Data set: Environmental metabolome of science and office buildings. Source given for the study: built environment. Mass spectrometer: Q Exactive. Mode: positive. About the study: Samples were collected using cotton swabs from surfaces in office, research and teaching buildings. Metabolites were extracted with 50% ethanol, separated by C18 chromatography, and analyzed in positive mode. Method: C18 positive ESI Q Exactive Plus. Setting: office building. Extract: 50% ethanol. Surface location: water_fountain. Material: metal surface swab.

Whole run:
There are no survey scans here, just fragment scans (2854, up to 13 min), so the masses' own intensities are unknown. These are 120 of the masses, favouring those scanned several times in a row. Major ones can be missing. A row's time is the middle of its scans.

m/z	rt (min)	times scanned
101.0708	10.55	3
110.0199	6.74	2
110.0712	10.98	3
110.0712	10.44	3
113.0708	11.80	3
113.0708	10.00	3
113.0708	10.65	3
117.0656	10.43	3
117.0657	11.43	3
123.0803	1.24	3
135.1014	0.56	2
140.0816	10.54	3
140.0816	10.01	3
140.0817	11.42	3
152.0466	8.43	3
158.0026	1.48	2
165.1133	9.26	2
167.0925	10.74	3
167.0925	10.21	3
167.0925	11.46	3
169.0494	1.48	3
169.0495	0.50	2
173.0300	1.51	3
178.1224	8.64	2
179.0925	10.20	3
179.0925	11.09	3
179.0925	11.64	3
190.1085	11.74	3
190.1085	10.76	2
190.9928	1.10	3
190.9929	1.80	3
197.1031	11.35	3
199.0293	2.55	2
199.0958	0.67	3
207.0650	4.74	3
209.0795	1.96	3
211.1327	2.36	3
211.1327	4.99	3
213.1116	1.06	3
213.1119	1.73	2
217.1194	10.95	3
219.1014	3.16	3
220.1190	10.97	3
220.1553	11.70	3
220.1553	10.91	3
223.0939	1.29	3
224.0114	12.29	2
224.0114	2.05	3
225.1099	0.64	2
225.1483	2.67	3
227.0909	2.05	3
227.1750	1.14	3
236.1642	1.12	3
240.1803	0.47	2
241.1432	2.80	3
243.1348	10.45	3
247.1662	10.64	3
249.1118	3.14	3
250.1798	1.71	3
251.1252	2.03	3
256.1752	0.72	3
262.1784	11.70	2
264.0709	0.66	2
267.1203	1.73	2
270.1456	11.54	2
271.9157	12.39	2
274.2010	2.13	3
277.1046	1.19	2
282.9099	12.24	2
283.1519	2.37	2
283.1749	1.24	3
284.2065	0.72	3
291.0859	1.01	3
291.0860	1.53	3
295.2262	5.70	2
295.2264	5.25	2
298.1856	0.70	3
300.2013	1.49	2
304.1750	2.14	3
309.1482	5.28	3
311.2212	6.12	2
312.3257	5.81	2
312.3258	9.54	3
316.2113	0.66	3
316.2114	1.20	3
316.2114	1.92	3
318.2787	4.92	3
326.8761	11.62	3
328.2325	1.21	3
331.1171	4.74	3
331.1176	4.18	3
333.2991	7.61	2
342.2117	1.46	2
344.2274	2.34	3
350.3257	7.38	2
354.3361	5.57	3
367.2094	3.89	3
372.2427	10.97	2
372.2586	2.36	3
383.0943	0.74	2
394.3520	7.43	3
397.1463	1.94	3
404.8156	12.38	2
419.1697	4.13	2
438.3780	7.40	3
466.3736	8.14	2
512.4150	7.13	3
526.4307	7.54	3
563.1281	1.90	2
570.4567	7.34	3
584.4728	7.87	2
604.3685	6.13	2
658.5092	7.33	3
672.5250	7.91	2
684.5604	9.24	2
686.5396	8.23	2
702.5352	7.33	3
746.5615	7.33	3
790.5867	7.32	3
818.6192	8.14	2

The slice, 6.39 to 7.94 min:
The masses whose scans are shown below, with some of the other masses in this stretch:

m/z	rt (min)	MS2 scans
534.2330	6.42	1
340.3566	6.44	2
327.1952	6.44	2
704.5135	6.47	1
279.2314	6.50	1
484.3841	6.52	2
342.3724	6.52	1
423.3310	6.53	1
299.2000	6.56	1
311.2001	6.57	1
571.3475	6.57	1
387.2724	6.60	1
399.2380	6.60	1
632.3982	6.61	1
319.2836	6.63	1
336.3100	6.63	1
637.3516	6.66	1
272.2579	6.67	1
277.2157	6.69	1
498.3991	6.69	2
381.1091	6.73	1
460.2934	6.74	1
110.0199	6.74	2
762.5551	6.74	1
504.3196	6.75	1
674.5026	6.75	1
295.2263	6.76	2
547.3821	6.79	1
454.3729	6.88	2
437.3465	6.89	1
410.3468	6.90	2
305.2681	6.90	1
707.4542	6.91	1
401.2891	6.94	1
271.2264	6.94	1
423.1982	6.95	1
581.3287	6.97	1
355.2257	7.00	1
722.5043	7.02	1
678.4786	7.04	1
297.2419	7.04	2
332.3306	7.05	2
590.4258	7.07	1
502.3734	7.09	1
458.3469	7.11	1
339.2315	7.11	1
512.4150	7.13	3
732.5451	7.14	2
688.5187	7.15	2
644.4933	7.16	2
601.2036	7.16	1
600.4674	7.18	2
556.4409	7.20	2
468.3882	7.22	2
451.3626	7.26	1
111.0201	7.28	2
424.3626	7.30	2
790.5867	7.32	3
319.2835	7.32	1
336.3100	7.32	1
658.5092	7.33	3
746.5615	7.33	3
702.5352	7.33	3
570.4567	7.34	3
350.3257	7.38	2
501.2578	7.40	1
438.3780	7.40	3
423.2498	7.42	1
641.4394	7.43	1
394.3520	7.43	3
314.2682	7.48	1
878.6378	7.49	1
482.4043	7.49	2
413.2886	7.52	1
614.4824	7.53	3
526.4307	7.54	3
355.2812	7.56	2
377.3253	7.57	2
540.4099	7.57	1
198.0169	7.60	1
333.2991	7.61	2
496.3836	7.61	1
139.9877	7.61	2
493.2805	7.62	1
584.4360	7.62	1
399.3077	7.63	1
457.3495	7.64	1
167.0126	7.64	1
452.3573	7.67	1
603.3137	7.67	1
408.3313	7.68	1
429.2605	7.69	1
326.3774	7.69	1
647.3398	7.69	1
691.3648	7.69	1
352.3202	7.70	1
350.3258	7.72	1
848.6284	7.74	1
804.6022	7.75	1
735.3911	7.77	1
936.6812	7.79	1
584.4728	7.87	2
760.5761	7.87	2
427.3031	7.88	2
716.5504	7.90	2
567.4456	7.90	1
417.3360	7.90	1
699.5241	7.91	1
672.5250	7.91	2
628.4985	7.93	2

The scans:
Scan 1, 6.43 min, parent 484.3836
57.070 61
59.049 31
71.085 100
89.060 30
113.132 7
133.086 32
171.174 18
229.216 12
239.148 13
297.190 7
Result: Ion C24H54NO8+, likely [M+NH4]+ of C24H50O8; structure open. Class: Organooxygen compounds.
Ranked candidates for C24H50O8 [M+NH4]+:
CCCCCCCCOCC(C)OCC(C)OCCOCCOCCOCCOCCO (in silico): 0.13
CCCCC(CC)COCC(C)OCC(C)OCCOCCOCCOCCOCCO (in silico): 0.03
something else: 0.84
Fragment ions:
57.070 C4H9+
59.049 C3H7O+
71.085 C5H11+
89.060 C4H9O2+
113.132 C8H17+
133.086 C6H13O3+
171.174 C11H23O+
229.216 C14H29O2+
239.148 C10H23O6+
297.190 C13H29O7+

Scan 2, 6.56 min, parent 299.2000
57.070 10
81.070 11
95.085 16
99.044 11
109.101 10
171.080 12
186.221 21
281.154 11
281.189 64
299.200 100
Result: Composition C20H27O2+; not identified further.
Fragment ions:
57.070 C4H9+
81.070 C6H9+
95.085 C7H11+
99.044 C5H7O2+
109.101 C8H13+
171.080 C12H11O+
281.189 C20H25O+
299.200 C20H27O2+ precursor

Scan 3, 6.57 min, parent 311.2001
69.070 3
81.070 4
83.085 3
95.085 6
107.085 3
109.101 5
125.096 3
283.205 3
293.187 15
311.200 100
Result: Losses from the precursor: CO to 283.205. Fragments with one fitting formula: 125.096 C8H13O+, 109.101 C8H13+, 107.085 C8H11+, 95.085 C7H11+, 83.085 C6H11+, 81.070 C6H9+, 69.070 C5H9+. Formula: undetermined. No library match.

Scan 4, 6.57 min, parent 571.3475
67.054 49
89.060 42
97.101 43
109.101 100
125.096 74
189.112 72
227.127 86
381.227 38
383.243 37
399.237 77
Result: Composition C30H51O10+; not identified further.
Fragment ions:
67.054 C5H7+
89.060 C4H9O2+
97.101 C7H13+
109.101 C8H13+
125.096 C8H13O+
189.112 C9H17O4+
227.127 C12H19O4+
381.227 C21H33O6+
383.243 C21H35O6+
399.237 C21H35O7+

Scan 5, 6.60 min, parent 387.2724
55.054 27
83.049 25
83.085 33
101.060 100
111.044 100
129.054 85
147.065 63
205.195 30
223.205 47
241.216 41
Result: Ion C21H39O6+, likely [M+H]+ of C21H38O6; structure open. Class: Fatty Acyls.
Fragment ions:
55.054 C4H7+
83.049 C5H7O+
83.085 C6H11+
101.060 C5H9O2+
111.044 C6H7O2+
129.054 C6H9O3+
147.065 C6H11O4+
205.195 C15H25+
223.205 C15H27O+
241.216 C15H29O2+

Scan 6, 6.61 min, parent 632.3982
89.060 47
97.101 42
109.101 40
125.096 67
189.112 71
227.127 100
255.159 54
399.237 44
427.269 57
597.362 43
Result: Tentative composition C32H58NO11+.
Fragment ions:
89.060 C4H9O2+
97.101 C7H13+
109.101 C8H13+
125.096 C8H13O+
189.112 C9H17O4+
227.127 C12H19O4+
255.159 C14H23O4+
399.237 C21H35O7+
427.269 C23H39O7+
597.362 C32H53O10+

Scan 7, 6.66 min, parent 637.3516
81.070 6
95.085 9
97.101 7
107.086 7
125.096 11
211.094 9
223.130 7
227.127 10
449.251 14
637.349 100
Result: Fragments with one fitting formula: 125.096 C8H13O+, 107.086 C8H11+, 97.101 C7H13+, 95.085 C7H11+, 81.070 C6H9+. Formula: undetermined. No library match.

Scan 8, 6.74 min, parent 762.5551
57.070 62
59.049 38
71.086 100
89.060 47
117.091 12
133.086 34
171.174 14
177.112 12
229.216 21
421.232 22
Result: Ion C37H80NO14+, likely [M+NH4]+ of C37H76O14; structure open. Class: Organooxygen compounds.
Ranked candidates for C37H76O14 [M+NH4]+:
CCCCCCCCOCC(C)OCC(C)OCC(C)OCCOCCOCCOCCOCCOCCOCCOCCOCCOCCO (in silico): 0.19
CCCCCCCCCCCOCCOCCOCCOCCOCCOCCOCCOCCOCCOCCOCCOCCOCCO: 0.08
something else: 0.73
Fragment ions:
57.070 C4H9+
59.049 C3H7O+
71.086 C5H11+
89.060 C4H9O2+
117.091 C6H13O2+
133.086 C6H13O3+
171.174 C11H23O+
177.112 C8H17O4+
229.216 C14H29O2+

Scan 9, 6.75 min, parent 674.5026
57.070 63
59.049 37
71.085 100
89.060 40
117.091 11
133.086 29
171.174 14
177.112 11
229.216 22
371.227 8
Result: Ion C33H72NO12+, likely [M+NH4]+ of C33H68O12; structure open.
Ranked candidates for C33H68O12 [M+NH4]+:
CCCCCCCCOCC(C)OCC(C)OCC(C)OCCOCCOCCOCCOCCOCCOCCOCCO (in silico): 0.21
CCCCCCCCCCCOCCOCCOCCOCCOCCOCCOCCOCCOCCOCCOCCO: 0.04
something else: 0.75
Fragment ions:
57.070 C4H9+
59.049 C3H7O+
71.085 C5H11+
89.060 C4H9O2+
117.091 C6H13O2+
133.086 C6H13O3+
171.174 C11H23O+
177.112 C8H17O4+
229.216 C14H29O2+
371.227 C16H35O9+

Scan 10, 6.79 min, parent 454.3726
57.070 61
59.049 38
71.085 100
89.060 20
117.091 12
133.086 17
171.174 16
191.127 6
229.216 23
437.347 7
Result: Ion C23H52NO7+, likely [M+NH4]+ of C23H48O7; structure open. Class: Organooxygen compounds.
Ranked candidates for C23H48O7 [M+NH4]+:
CCCCCCCCOCC(C)OCC(C)OCC(C)OCCOCCOCCO (in silico): 0.18
something else: 0.82
Fragment ions:
57.070 C4H9+
59.049 C3H7O+
71.085 C5H11+
89.060 C4H9O2+
117.091 C6H13O2+
133.086 C6H13O3+
171.174 C11H23O+
191.127 C9H19O4+
229.216 C14H29O2+
437.347 C23H49O7+

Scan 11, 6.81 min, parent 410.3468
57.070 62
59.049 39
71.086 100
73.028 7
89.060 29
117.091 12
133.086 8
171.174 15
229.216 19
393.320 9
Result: Ion C21H48NO6+, likely [M+NH4]+ of C21H44O6; structure open. Class: Organooxygen compounds.
Ranked candidates for C21H44O6 [M+NH4]+:
CCCCCCCCOCC(C)OCC(C)OCC(C)OCCOCCO (in silico): 0.11
something else: 0.89
Fragment ions:
57.070 C4H9+
59.049 C3H7O+
71.086 C5H11+
73.028 C3H5O2+
117.091 C6H13O2+
171.174 C11H23O+
393.320 C21H45O6+

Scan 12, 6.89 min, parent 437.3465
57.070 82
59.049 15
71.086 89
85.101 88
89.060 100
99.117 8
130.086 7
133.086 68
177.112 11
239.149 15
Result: Comes out with scan 10, and together they fit one molecule, C23H48O7, as [M+NH4]+ there and [M+H]+ here. Tentatively CCCCCCCCCCCOCCOCCOCCOCCOCCOCCO or a related isomer (C23H48O7, [M+H]+). Class: Organooxygen compounds.
Fragment ions:
57.070 C4H9+
59.049 C3H7O+
71.086 C5H11+
85.101 C6H13+
89.060 C4H9O2+
99.117 C7H15+
133.086 C6H13O3+
177.112 C8H17O4+
239.149 C10H23O6+

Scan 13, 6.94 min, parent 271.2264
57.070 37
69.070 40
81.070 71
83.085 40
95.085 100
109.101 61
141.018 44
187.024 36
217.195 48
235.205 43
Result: Level 3: related to the [M+H]+ ion of 8-hydroxy-8-(3-octyloxiran-2-yl)octanoic acid, CCCCCCCCC1OC1C(O)CCCCCCC(=O)O, with -C2H4O (-44.0262 Da). 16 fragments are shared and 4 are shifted. Likely C16H30O3, observed as [M+H]+. The scaffold is a hypothesis.
Fragment ions:
57.070 C4H9+
69.070 C5H9+
81.070 C6H9+
83.085 C6H11+
95.085 C7H11+
109.101 C8H13+
217.195 C16H25+
235.205 C16H27O+

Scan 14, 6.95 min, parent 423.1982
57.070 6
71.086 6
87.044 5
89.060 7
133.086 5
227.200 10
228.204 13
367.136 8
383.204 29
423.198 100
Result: Ion C20H32NaO8+, likely [M+Na]+ of C20H32O8; structure open. Class: Carboxylic acids and derivatives. Another ion of the same compound would help confirm this.
Fragment ions:
57.070 C4H9+
71.086 C5H11+
87.044 C4H7O2+
89.060 C4H9O2+
133.086 C6H13O3+
227.200 C14H27O2+
367.136 C16H24NaO8+
423.198 C20H32NaO8+ precursor

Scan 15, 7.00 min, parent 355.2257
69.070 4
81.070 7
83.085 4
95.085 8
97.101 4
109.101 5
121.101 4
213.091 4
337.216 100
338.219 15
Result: Composition C23H31O3+; not identified further.
Fragment ions:
81.070 C6H9+
95.085 C7H11+
109.101 C8H13+
337.216 C23H29O2+

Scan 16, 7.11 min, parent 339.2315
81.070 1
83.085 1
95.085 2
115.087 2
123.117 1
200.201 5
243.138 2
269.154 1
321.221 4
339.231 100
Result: Tentative composition C23H31O2+.
Fragment ions:
81.070 C6H9+
83.085 C6H11+
95.085 C7H11+
123.117 C9H15+
243.138 C16H19O2+
269.154 C18H21O2+
321.221 C23H29O+
339.231 C23H31O2+ precursor

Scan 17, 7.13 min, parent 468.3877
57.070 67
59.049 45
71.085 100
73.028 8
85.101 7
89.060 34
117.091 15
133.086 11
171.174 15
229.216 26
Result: Ion C24H54NO7+, likely [M+NH4]+ of C24H50O7; structure open. Class: Organooxygen compounds.
Ranked candidates for C24H50O7 [M+NH4]+:
CCCCCCCCOCC(C)OCC(C)OCC(C)OCC(C)OCCOCCO (in silico): 0.11
CCCCC(CC)COCC(C)OCC(C)OCC(C)OCC(C)OCCOCCO (in silico): 0.03
something else: 0.86
Fragment ions:
57.070 C4H9+
59.049 C3H7O+
71.085 C5H11+
73.028 C3H5O2+
85.101 C6H13+
117.091 C6H13O2+
171.174 C11H23O+
229.216 C14H29O2+

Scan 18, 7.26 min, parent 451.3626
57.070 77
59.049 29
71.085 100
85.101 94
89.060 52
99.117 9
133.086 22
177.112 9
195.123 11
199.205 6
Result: Appears at about the same time as scan 17, and together they fit one molecule, C24H50O7, as [M+NH4]+ there and [M+H]+ here. Tentatively Hexaethylene glycol monododecyl ether, CCCCCCCCCCCCOCCOCCOCCOCCOCCOCCO or a related isomer (C24H50O7, [M+H]+). Class: Organooxygen compounds.
Fragment ions:
57.070 C4H9+
59.049 C3H7O+
71.085 C5H11+
85.101 C6H13+
99.117 C7H15+
195.123 C8H19O5+
199.205 C13H27O+

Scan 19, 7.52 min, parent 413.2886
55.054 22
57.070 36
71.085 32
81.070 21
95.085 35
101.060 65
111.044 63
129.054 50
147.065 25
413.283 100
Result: Candidate ion formulas, none certain: C23H41O6+, score 0.69. Top candidate: [M+H]+ of C23H40O6. Assuming C23H41O6+: peaks explained: 147.065 C6H11O4+, 129.054 C6H9O3+, 111.044 C6H7O2+, 101.060 C5H9O2+, 95.085 C7H11+, 81.070 C6H9+, 71.085 C5H11+, 57.070 C4H9+, 55.054 C4H7+. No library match.

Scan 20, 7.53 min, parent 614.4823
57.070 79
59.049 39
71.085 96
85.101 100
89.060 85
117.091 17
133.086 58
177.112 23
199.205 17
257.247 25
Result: Tentatively CCCCCCCCCCOCC(C)OCC(C)OCC(C)OCCOCCOCCOCCOCCOCCO or a related isomer (C31H64O10, [M+NH4]+). Class: Organooxygen compounds.
Fragment ions:
57.070 C4H9+
59.049 C3H7O+
71.085 C5H11+
85.101 C6H13+
89.060 C4H9O2+
117.091 C6H13O2+
133.086 C6H13O3+
177.112 C8H17O4+
199.205 C13H27O+
257.247 C16H33O2+

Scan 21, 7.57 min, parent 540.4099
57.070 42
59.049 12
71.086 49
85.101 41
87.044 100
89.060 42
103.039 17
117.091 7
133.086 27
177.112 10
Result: Tentatively CCCCCCCCCCCCCOCCOCCOCCOCCOCCOCCOCC(=O)O or a related isomer (C27H54O9, [M+NH4]+). Class: Carboxylic acids and derivatives.
Fragment ions:
57.070 C4H9+
59.049 C3H7O+
71.086 C5H11+
85.101 C6H13+
87.044 C4H7O2+
89.060 C4H9O2+
103.039 C4H7O3+
117.091 C6H13O2+
133.086 C6H13O3+
177.112 C8H17O4+

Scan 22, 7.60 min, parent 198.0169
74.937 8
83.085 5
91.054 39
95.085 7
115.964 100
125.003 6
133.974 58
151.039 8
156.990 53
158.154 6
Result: Formula: undetermined. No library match.

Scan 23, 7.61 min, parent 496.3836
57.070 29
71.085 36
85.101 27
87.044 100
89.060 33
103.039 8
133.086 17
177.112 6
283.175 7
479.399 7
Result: Tentatively CCCCCCCCCCCCCOCCOCCOCCOCCOCCOCC(=O)O or a related isomer (C25H50O8, [M+NH4]+).
Fragment ions:
57.070 C4H9+
71.085 C5H11+
85.101 C6H13+
87.044 C4H7O2+
89.060 C4H9O2+
103.039 C4H7O3+
133.086 C6H13O3+
177.112 C8H17O4+
283.175 C12H27O7+

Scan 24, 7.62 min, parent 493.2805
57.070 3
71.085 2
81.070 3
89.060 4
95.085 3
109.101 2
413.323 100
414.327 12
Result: [M+Na]+ of C22H46O8S; probably CCCCCCCCCCCCCCOCCOCCOCCOCCOS(=O)(=O)O or a near isomer. Class: Organic sulfuric acids and derivatives.
Fragment ions:
413.323 C22H46NaO5+

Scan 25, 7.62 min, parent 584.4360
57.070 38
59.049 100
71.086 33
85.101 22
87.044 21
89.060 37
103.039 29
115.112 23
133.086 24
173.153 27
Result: Tentative composition C29H62NO10+.
Fragment ions:
57.070 C4H9+
59.049 C3H7O+
71.086 C5H11+
85.101 C6H13+
87.044 C4H7O2+
89.060 C4H9O2+
103.039 C4H7O3+
115.112 C7H15O+
133.086 C6H13O3+
173.153 C10H21O2+

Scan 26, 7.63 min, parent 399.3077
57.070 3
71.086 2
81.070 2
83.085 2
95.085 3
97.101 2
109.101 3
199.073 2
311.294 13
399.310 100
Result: Tentative composition C21H44NaO5+. A better scan would help confirm this.
Fragment ions:
57.070 C4H9+
71.086 C5H11+
81.070 C6H9+
83.085 C6H11+
95.085 C7H11+
97.101 C7H13+
109.101 C8H13+
311.294 C20H39O2+
399.310 C21H44NaO5+ precursor

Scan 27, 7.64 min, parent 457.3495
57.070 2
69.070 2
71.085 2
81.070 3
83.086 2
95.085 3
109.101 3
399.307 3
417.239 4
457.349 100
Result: Ion C24H50NaO6+, likely [M+Na]+ of C24H50O6; structure open. Another ion of the same compound would help confirm this.
Fragment ions:
57.070 C4H9+
69.070 C5H9+
71.085 C5H11+
81.070 C6H9+
83.086 C6H11+
95.085 C7H11+
109.101 C8H13+
399.307 C21H44NaO5+
457.349 C24H50NaO6+ precursor

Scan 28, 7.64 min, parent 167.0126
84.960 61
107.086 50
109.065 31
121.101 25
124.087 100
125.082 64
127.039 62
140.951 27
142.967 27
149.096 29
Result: Likely inorganic or metal-containing ion. A better scan would help confirm this.

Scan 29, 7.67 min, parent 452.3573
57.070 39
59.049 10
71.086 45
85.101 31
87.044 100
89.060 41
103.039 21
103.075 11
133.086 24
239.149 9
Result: Tentative composition C23H50NO7+.
Ranked candidates for C23H46O7 [M+NH4]+:
CCCCCCCCCCCCCOC(=O)COCCOCCOCCOCCO: 0.10
CCCCCCCCCCCCCOCCOCCOCCOCCOCC(=O)O: 0.06
C=CCCCCCCCCCOCCOCCOCCOCCOCCOCCO: 0.04
something else: 0.80
Fragment ions:
57.070 C4H9+
59.049 C3H7O+
71.086 C5H11+
85.101 C6H13+
87.044 C4H7O2+
89.060 C4H9O2+
103.039 C4H7O3+
103.075 C5H11O2+
133.086 C6H13O3+
239.149 C10H23O6+

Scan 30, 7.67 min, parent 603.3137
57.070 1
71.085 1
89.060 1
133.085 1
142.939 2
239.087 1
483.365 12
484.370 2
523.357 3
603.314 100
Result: Losses from the precursor: SO3 to 523.357. Fragments with one fitting formula: 133.085 C6H13O3+, 89.060 C4H9O2+, 71.085 C5H11+, 57.070 C4H9+. Formula: undetermined. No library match.

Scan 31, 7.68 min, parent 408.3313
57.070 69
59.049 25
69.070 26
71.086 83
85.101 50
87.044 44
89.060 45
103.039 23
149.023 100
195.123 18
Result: Ion C21H46NO6+, likely [M+NH4]+ of C21H42O6; structure open. A better scan would help confirm this.
Fragment ions:
57.070 C4H9+
59.049 C3H7O+
69.070 C5H9+
71.086 C5H11+
85.101 C6H13+
87.044 C4H7O2+
103.039 C4H7O3+
195.123 C8H19O5+

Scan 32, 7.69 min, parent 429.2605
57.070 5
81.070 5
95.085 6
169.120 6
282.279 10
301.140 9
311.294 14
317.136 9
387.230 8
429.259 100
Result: Elutes with scan 31, and together they fit one molecule, C21H42O6, as [M+NH4]+ there and [M+K]+ here. Without that clue: Fragments with one fitting formula: 95.085 C7H11+, 81.070 C6H9+, 57.070 C4H9+. Formula: undetermined. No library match.

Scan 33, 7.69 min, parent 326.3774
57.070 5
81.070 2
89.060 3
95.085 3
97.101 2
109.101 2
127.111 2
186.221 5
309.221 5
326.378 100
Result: Tentative composition C22H48N+.

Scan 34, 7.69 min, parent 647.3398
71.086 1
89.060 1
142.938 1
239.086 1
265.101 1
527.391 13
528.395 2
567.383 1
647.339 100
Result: Losses from the precursor: SO3 to 567.383. Fragments with one fitting formula: 89.060 C4H9O2+. Formula: undetermined. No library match.

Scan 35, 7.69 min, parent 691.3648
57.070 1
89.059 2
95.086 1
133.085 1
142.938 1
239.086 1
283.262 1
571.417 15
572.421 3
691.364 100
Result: Fragments with one fitting formula: 95.086 C7H11+, 89.059 C4H9O2+. Formula: undetermined. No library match.

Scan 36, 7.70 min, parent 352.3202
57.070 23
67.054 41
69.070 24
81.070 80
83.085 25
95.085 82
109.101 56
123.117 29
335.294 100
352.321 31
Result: Tentatively the lipid FA 22:3 (C22H38O2, [M+NH4]+).
Fragment ions:
57.070 C4H9+
67.054 C5H7+
69.070 C5H9+
81.070 C6H9+
83.085 C6H11+
95.085 C7H11+
109.101 C8H13+
123.117 C9H15+
335.294 C22H39O2+
352.321 C22H42NO2+ precursor

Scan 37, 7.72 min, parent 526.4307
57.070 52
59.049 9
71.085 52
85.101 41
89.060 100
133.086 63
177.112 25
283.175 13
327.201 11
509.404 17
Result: Tentatively CCCCCCCCCCCCCOCCOCCOCCOCCOCCOCCOCCO or a related isomer (C27H56O8, [M+NH4]+).
Fragment ions:
57.070 C4H9+
59.049 C3H7O+
71.085 C5H11+
85.101 C6H13+
283.175 C12H27O7+
327.201 C14H31O8+
509.404 C27H57O8+

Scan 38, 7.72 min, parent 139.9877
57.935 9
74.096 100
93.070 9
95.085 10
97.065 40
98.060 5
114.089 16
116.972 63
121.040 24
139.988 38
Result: Likely inorganic or metal-containing ion. A better scan would help confirm this.

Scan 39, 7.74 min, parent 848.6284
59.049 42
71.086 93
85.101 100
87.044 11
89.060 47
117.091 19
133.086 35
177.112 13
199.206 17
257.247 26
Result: Tentative composition C42H90NO15+.
Ranked candidates for C42H86O15 [M+NH4]+:
CCCCCCCCCCOCC(C)OCC(C)OCC(C)OCC(C)OCCOCCOCCOCCOCCOCCOCCOCCOCCOCCO (in silico): 0.21
something else: 0.79
Fragment ions:
59.049 C3H7O+
71.086 C5H11+
85.101 C6H13+
87.044 C4H7O2+
89.060 C4H9O2+
117.091 C6H13O2+
133.086 C6H13O3+
177.112 C8H17O4+
199.206 C13H27O+
257.247 C16H33O2+

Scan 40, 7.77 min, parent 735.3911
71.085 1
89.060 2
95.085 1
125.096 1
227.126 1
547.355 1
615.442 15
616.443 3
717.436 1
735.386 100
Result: Fragments with one fitting formula: 125.096 C8H13O+, 95.085 C7H11+, 89.060 C4H9O2+, 71.085 C5H11+. Commonly read as 89.060 (polyethylene glycol unit), though other structures fit. Formula: undetermined. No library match.

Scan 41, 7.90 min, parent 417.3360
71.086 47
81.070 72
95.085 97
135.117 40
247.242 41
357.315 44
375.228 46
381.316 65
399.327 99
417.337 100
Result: Composition C27H45O3+; not identified further.
Fragment ions:
71.086 C5H11+
81.070 C6H9+
95.085 C7H11+
135.117 C10H15+
247.242 C18H31+
357.315 C25H41O+
381.316 C27H41O+
417.337 C27H45O3+ precursor

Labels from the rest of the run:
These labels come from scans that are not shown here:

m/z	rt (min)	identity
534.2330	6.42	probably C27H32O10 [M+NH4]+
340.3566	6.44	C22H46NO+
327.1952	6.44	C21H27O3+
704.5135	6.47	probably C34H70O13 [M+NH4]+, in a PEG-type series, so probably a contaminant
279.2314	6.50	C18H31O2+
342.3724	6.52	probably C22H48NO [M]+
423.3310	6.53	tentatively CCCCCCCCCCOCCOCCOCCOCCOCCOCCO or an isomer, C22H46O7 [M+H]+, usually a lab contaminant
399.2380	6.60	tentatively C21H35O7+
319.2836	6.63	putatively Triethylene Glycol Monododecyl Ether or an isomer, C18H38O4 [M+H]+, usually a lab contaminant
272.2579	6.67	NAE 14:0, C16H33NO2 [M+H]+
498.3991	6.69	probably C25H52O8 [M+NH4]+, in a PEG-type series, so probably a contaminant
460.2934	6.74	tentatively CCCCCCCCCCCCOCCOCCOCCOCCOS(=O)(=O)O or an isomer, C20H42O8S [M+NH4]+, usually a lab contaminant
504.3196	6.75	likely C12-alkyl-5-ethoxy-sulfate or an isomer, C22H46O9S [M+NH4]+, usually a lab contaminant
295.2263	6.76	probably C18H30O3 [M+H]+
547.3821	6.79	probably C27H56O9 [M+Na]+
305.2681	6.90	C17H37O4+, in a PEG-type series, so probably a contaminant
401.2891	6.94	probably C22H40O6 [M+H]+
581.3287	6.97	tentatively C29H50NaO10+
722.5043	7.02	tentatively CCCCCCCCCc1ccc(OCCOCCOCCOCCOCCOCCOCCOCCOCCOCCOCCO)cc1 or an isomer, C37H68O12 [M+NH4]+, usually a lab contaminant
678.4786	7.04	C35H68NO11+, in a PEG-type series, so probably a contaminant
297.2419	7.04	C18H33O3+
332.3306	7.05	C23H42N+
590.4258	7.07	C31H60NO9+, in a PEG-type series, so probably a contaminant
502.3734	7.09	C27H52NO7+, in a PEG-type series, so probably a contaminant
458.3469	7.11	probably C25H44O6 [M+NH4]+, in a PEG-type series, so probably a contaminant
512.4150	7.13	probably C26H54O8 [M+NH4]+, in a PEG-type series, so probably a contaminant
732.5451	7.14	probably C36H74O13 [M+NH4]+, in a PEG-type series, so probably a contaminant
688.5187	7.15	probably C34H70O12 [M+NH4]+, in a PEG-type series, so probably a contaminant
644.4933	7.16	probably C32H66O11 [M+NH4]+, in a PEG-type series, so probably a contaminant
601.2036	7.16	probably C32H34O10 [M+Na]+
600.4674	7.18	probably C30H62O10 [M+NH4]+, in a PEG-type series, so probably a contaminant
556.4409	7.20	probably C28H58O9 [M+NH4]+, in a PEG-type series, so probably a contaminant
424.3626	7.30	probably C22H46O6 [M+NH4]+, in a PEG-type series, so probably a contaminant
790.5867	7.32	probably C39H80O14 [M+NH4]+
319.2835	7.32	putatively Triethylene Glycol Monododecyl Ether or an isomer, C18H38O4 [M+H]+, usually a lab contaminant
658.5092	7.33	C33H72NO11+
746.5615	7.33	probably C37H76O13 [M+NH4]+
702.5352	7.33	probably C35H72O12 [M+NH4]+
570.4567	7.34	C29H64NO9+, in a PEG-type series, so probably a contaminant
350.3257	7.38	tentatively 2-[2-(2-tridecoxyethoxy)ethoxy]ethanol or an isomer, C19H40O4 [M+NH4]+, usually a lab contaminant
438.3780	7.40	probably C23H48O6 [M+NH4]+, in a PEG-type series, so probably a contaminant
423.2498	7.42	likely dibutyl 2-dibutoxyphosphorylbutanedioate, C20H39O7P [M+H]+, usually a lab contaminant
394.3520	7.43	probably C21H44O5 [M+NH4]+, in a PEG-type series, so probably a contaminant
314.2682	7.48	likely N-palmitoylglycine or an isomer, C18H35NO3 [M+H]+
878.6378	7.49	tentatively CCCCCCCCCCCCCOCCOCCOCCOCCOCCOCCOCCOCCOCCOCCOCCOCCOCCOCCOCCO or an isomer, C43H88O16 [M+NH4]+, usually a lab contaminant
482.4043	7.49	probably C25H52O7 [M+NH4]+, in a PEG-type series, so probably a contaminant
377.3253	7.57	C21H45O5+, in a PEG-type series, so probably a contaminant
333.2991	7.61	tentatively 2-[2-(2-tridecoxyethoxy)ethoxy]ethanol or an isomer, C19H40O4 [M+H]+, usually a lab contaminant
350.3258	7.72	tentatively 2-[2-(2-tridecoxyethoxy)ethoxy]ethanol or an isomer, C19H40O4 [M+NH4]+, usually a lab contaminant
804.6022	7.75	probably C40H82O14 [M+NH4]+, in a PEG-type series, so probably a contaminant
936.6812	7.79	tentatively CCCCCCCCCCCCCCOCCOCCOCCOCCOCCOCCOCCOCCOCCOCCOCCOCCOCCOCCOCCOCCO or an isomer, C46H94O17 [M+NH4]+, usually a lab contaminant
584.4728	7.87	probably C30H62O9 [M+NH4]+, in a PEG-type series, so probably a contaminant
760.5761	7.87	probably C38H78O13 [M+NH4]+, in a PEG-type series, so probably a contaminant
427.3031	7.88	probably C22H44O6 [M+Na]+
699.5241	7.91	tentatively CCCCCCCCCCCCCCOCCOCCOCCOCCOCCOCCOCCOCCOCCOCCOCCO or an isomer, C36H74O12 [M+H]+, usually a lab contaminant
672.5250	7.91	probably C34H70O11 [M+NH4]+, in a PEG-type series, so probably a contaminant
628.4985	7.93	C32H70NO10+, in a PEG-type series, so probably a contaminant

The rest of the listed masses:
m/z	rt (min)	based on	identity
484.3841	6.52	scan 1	probably C24H50O8 [M+NH4]+, in a PEG-type series, so probably a contaminant
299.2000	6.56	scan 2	C20H27O2+
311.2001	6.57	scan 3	not assigned
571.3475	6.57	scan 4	C30H51O10+
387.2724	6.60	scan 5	probably C21H38O6 [M+H]+
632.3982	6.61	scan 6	tentatively C32H58NO11+
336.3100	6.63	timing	probably [M+NH4]+ of the molecule that gives 319.2836 (putatively Triethylene Glycol Monododecyl Ether or an isomer), usually a lab contaminant
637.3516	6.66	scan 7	not assigned
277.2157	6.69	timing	probably [M+H-H2O]+ of the molecule that gives 295.2263 (C18H30O3)
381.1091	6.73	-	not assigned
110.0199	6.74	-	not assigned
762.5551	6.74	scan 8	probably C37H76O14 [M+NH4]+, in a PEG-type series, so probably a contaminant
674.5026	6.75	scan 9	probably C33H68O12 [M+NH4]+, in a PEG-type series, so probably a contaminant
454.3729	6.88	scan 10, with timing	probably [M+NH4]+ of the molecule that gives 437.3465 (tentatively CCCCCCCCCCCOCCOCCOCCOCCOCCOCCO or an isomer), usually a lab contaminant
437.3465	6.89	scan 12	tentatively CCCCCCCCCCCOCCOCCOCCOCCOCCOCCO or an isomer, C23H48O7 [M+H]+, usually a lab contaminant
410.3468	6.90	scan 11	probably C21H44O6 [M+NH4]+, in a PEG-type series, so probably a contaminant
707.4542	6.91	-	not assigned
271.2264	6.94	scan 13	probably C16H30O3 [M+H]+
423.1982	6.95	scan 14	probably C20H32O8 [M+Na]+
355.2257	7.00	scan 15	C23H31O3+
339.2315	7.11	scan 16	tentatively C23H31O2+
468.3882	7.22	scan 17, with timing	probably [M+NH4]+ of the molecule that gives 451.3626 (tentatively Hexaethylene glycol monododecyl ether or an isomer), usually a lab contaminant
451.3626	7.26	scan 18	tentatively Hexaethylene glycol monododecyl ether or an isomer, C24H50O7 [M+H]+, usually a lab contaminant
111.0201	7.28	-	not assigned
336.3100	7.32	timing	probably [M+NH4]+ of the molecule that gives 319.2835 (putatively Triethylene Glycol Monododecyl Ether or an isomer), usually a lab contaminant
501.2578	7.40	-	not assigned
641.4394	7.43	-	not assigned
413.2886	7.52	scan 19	not assigned
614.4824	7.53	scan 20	tentatively CCCCCCCCCCOCC(C)OCC(C)OCC(C)OCCOCCOCCOCCOCCOCCO or an isomer, C31H64O10 [M+NH4]+, usually a lab contaminant
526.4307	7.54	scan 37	tentatively CCCCCCCCCCCCCOCCOCCOCCOCCOCCOCCOCCO or an isomer, C27H56O8 [M+NH4]+, usually a lab contaminant
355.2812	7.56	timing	probably [M+Na]+ of the molecule that gives 333.2991 (tentatively 2-[2-(2-tridecoxyethoxy)ethoxy]ethanol or an isomer), usually a lab contaminant
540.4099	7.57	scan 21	tentatively CCCCCCCCCCCCCOCCOCCOCCOCCOCCOCCOCC(=O)O or an isomer, C27H54O9 [M+NH4]+, usually a lab contaminant
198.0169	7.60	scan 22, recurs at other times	not assigned (perhaps background, or a peak's tail)
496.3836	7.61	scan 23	tentatively CCCCCCCCCCCCCOCCOCCOCCOCCOCCOCC(=O)O or an isomer, C25H50O8 [M+NH4]+, usually a lab contaminant
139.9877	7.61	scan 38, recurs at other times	probably an inorganic or metal-containing ion (perhaps background, or a peak's tail)
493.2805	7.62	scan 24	likely CCCCCCCCCCCCCCOCCOCCOCCOCCOS(=O)(=O)O or an isomer, C22H46O8S [M+Na]+, usually a lab contaminant
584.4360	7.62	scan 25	tentatively C29H62NO10+, in a PEG-type series, so probably a contaminant
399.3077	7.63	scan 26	tentatively C21H44NaO5+
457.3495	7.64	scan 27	probably C24H50O6 [M+Na]+
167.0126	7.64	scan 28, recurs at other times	probably an inorganic or metal-containing ion (perhaps background, or a peak's tail)
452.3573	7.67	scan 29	tentatively C23H50NO7+, in a PEG-type series, so probably a contaminant
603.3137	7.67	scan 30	not assigned
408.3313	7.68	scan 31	probably C21H42O6 [M+NH4]+, in a PEG-type series, so probably a contaminant
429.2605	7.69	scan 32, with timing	probably [M+K]+ of the molecule that gives 408.3313 (C21H42O6), in a PEG-type series, so probably a contaminant
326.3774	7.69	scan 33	tentatively C22H48N+
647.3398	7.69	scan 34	not assigned
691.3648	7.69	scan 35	not assigned
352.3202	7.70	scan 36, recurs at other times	tentatively FA 22:3, C22H38O2 [M+NH4]+ (perhaps background, or a peak's tail)
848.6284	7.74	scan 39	tentatively C42H90NO15+, in a PEG-type series, so probably a contaminant
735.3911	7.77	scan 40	not assigned
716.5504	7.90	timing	probably [M+NH4]+ of the molecule that gives 699.5241 (C36H74O12), usually a lab contaminant
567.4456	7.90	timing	probably [M+H]+ of the molecule that gives 584.4728 (C30H62O9), in a PEG-type series, so probably a contaminant
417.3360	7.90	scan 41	C27H45O3+

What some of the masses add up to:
- At 6.63 min, 2 masses probably come from one molecule, putatively Triethylene Glycol Monododecyl Ether or an isomer (C18H38O4), usually a lab contaminant: 319.2836 [M+H]+ and 336.3100 [M+NH4]+.
- At 6.76 min, 2 masses probably come from one molecule, C18H30O3: 295.2263 [M+H]+ and 277.2157 [M+H-H2O]+.
- At 6.89 min, 2 masses probably come from one molecule, tentatively CCCCCCCCCCCOCCOCCOCCOCCOCCOCCO or an isomer (C23H48O7), usually a lab contaminant: 437.3465 [M+H]+ and 454.3729 [M+NH4]+.
- At 7.26 min, 2 masses probably come from one molecule, tentatively Hexaethylene glycol monododecyl ether or an isomer (C24H50O7), usually a lab contaminant: 451.3626 [M+H]+ and 468.3882 [M+NH4]+.
- At 7.32 min, 2 masses probably come from one molecule, putatively Triethylene Glycol Monododecyl Ether or an isomer (C18H38O4), usually a lab contaminant: 319.2835 [M+H]+ and 336.3100 [M+NH4]+.
- At 7.61 min, 2 masses probably come from one molecule, tentatively 2-[2-(2-tridecoxyethoxy)ethoxy]ethanol or an isomer (C19H40O4), usually a lab contaminant: 333.2991 [M+H]+ and 355.2812 [M+Na]+.
- At 7.68 min, 2 masses probably come from one molecule, C21H42O6, in a PEG-type series, so probably a contaminant: 408.3313 [M+NH4]+ and 429.2605 [M+K]+.
- At 7.87 min, 2 masses probably come from one molecule, C30H62O9, in a PEG-type series, so probably a contaminant: 584.4728 [M+NH4]+ and 567.4456 [M+H]+.
- At 7.91 min, 2 masses probably come from one molecule, tentatively CCCCCCCCCCCCCCOCCOCCOCCOCCOCCOCCOCCOCCOCCOCCOCCO or an isomer (C36H74O12), usually a lab contaminant: 699.5241 [M+H]+ and 716.5504 [M+NH4]+.